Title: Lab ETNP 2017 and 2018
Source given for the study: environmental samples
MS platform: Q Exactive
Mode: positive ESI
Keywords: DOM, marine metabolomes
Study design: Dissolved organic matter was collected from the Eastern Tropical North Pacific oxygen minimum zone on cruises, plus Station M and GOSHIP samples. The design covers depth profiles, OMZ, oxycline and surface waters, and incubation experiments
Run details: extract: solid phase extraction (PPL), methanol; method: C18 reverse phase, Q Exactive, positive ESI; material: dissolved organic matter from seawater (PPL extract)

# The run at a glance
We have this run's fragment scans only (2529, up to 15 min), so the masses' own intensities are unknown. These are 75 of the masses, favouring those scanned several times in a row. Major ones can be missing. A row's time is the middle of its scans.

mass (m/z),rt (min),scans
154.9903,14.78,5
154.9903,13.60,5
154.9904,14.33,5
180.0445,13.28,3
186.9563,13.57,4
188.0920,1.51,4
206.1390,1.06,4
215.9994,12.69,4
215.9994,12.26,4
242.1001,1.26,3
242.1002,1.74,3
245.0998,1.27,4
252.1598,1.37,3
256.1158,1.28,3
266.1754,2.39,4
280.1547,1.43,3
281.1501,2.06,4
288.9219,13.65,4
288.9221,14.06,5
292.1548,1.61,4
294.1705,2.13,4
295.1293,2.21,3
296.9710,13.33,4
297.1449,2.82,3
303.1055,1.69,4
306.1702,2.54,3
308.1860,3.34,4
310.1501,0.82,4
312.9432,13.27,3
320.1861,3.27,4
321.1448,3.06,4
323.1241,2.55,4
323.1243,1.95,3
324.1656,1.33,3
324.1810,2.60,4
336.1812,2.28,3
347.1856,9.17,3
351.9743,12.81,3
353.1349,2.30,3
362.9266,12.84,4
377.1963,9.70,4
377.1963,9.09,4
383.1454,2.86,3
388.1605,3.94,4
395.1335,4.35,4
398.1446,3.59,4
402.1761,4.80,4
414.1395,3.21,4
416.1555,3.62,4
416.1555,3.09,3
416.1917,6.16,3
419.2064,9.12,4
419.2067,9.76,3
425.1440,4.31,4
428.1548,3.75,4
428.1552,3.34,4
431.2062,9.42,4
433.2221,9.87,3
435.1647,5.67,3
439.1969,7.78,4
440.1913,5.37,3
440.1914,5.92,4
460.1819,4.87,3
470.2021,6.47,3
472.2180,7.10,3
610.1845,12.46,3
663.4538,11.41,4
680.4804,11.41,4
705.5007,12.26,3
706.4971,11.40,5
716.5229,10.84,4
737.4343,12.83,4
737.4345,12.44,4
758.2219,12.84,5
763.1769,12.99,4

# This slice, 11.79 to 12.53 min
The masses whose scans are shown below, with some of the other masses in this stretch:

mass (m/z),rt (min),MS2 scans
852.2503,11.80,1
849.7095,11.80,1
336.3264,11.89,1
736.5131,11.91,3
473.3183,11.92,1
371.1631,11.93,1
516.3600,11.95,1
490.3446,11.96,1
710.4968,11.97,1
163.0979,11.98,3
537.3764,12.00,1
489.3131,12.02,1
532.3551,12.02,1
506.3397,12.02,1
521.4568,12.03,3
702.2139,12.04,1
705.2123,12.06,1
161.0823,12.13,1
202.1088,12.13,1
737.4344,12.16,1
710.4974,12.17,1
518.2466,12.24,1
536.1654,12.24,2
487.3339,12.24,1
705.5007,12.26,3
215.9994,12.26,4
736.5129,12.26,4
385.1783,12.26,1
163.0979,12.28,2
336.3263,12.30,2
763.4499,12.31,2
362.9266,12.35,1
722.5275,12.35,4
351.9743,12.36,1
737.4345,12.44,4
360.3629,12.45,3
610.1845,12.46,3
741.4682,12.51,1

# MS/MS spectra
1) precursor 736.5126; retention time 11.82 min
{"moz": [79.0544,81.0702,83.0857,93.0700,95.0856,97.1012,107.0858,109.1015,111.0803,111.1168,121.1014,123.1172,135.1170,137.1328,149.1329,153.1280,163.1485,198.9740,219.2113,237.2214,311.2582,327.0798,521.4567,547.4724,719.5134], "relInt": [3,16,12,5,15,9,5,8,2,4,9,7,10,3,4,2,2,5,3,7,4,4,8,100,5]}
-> Level 3: PG 32:2 | C38H71O10P | [M+NH4]+.

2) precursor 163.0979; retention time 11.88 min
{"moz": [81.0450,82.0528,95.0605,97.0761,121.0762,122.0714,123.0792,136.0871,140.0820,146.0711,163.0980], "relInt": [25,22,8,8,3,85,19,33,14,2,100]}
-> The ion is C8H11N4+.

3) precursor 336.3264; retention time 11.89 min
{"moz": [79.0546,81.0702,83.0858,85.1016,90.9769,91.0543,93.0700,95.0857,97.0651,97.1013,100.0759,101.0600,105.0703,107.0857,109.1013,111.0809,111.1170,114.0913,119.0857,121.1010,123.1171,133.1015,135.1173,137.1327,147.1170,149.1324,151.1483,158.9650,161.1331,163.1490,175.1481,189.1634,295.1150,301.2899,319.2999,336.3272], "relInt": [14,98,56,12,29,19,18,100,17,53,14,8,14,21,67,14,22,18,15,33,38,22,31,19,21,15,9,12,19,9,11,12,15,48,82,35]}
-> Ion C22H42NO+, likely [M+H]+ of C22H41NO; structure open.

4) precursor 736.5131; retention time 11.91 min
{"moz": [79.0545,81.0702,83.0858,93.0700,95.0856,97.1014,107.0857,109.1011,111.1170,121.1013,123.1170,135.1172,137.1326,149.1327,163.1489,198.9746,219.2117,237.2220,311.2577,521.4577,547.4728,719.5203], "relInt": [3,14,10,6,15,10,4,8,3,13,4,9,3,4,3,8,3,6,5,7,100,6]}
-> PG 32:2, C38H71O10P, [M+NH4]+; phosphatidylglycerol (or its isomer BMP) by its class-specific fragments.

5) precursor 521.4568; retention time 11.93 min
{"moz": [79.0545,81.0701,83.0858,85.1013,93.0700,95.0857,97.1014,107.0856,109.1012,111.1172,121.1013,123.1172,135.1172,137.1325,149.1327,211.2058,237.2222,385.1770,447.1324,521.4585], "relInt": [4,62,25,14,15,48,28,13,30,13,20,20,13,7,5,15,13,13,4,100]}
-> The ion is C33H61O4+.

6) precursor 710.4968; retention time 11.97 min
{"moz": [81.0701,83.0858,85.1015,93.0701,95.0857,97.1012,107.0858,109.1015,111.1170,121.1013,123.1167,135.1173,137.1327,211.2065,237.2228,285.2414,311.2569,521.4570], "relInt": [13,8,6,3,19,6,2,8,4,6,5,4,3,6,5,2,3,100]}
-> PG 30:1, C36H69O10P, [M+NH4]+; phosphatidylglycerol (or its isomer BMP) by its class-specific fragments.

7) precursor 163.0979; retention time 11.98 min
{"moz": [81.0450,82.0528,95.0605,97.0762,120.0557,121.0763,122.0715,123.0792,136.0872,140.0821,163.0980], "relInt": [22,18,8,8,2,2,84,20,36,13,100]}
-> The ion is C8H11N4+.

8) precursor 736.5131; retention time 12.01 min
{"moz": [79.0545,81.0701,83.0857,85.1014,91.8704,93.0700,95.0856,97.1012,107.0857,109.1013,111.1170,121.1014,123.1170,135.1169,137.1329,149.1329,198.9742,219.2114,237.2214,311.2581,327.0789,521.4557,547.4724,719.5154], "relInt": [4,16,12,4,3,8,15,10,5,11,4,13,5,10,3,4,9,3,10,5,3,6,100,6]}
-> PG 32:2, C38H71O10P, [M+NH4]+; phosphatidylglycerol (or its isomer BMP) by its class-specific fragments.

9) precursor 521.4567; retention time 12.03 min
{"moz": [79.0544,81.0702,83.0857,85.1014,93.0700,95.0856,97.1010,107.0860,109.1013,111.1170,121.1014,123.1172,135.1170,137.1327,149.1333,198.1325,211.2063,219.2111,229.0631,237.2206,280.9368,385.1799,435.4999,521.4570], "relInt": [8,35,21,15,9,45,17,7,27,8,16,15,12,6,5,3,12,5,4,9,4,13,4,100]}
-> Ion C33H61O4+, likely [M+H-H2O]+ of C33H62O5; structure open.

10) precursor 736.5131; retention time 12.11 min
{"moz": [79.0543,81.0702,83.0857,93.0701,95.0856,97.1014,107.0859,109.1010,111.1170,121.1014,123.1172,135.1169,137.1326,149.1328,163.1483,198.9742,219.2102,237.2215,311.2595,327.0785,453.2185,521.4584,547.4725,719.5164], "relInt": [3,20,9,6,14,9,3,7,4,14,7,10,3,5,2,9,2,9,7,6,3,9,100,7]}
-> PG 32:2, C38H71O10P, [M+NH4]+; phosphatidylglycerol (or its isomer BMP) by its class-specific fragments. Sum composition; the individual chains are not resolved.

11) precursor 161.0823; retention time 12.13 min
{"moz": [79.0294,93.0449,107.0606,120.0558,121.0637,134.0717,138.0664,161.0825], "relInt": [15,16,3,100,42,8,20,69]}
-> The ion is C8H9N4+.

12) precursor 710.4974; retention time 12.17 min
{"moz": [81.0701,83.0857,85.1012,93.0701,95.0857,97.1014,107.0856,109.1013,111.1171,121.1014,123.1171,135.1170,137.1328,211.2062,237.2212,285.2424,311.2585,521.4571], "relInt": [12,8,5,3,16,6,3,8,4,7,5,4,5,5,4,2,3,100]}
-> Level 3: PG 30:1 | C36H69O10P | [M+NH4]+.

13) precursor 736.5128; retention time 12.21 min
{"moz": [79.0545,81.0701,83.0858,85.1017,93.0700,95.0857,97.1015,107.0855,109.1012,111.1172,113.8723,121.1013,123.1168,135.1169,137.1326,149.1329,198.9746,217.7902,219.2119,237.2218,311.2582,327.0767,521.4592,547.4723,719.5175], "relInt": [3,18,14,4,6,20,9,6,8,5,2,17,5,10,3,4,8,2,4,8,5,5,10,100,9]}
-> Lipid: PG 32:2 (C38H71O10P, [M+NH4]+).

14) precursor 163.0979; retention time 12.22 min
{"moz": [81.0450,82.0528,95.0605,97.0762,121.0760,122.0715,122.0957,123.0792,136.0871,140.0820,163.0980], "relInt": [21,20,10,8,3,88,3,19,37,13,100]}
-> The ion is C8H11N4+.

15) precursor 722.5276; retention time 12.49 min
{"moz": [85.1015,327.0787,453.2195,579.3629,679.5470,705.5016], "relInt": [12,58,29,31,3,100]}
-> Losses from the precursor: NH3 to 705.5016. Best ion formula, uncertain: C45H73NO4P+.
Possible structures for C45H69O4P [M+NH4]+ (probability): tris(4-nonylphenyl) phosphate, CCCCCCCCCc1ccc(OP(=O)(Oc2ccc(CCCCCCCCC)cc2)Oc2ccc(CCCCCCCCC)cc2)cc1 (0.20); tris(2-nonylphenyl) phosphate, CCCCCCCCCc1ccccc1OP(=O)(Oc1ccccc1CCCCCCCCC)Oc1ccccc1CCCCCCCCC (0.05); (3-nonylphenyl) bis(4-nonylphenyl) phosphate, CCCCCCCCCc1ccc(OP(=O)(Oc2ccc(CCCCCCCCC)cc2)Oc2cccc(CCCCCCCCC)c2)cc1 (0.03); CC(C)CCCCCCc1ccc(OP(=O)(Oc2ccc(CCCCCCC(C)C)cc2)Oc2ccc(CCCCCCC(C)C)cc2)cc1 (in silico) (0.03); something else (0.69)

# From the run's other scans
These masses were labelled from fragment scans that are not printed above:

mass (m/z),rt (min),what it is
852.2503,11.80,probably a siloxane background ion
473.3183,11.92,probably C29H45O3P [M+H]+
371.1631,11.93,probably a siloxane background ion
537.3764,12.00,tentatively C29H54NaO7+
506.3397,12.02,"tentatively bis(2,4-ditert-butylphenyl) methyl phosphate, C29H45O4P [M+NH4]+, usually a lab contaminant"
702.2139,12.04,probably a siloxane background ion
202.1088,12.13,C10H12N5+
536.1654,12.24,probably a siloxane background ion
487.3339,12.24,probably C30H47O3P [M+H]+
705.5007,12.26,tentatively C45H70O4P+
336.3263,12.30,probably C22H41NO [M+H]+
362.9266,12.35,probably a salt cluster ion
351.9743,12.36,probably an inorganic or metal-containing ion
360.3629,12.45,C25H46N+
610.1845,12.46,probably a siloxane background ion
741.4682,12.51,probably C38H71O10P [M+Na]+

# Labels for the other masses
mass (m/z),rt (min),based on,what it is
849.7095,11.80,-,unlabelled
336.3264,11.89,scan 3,probably C22H41NO [M+H]+
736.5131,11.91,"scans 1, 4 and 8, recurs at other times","PG 32:2 or its isomer BMP, C38H71O10P [M+NH4]+ (perhaps background, or a peak's tail)"
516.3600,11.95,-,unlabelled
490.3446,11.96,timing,probably [M+NH4]+ of the molecule that gives 473.3183 (C29H45O3P)
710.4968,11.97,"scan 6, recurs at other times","PG 30:1 or its isomer BMP, C36H69O10P [M+NH4]+ (perhaps background, or a peak's tail)"
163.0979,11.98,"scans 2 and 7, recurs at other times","C8H11N4+ (perhaps background, or a peak's tail)"
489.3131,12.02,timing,"probably [M+H]+ of the molecule that gives 506.3397 (tentatively bis(2,4-ditert-butylphenyl) methyl phosphate), usually a lab contaminant"
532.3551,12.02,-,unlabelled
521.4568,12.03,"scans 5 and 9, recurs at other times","probably C33H62O5 [M+H-H2O]+ (perhaps background, or a peak's tail)"
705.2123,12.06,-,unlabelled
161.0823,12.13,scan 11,C8H9N4+
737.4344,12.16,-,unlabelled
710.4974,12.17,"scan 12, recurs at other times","PG 30:1 or its isomer BMP, C36H69O10P [M+NH4]+ (perhaps background, or a peak's tail)"
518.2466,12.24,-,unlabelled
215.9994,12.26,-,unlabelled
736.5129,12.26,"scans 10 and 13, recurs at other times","PG 32:2 or its isomer BMP, C38H71O10P [M+NH4]+ (perhaps background, or a peak's tail)"
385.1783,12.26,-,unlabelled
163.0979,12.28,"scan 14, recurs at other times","C8H11N4+ (perhaps background, or a peak's tail)"
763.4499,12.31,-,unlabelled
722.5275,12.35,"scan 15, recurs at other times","tentatively C45H73NO4P+ (perhaps background, or a peak's tail)"
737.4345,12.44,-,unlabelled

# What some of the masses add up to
- At 11.92 min, 2 masses probably come from one molecule, C29H45O3P: 473.3183 [M+H]+ and 490.3446 [M+NH4]+.
- At 12.02 min, 2 masses probably come from one molecule, tentatively bis(2,4-ditert-butylphenyl) methyl phosphate (C29H45O4P), usually a lab contaminant: 506.3397 [M+NH4]+ and 489.3131 [M+H]+.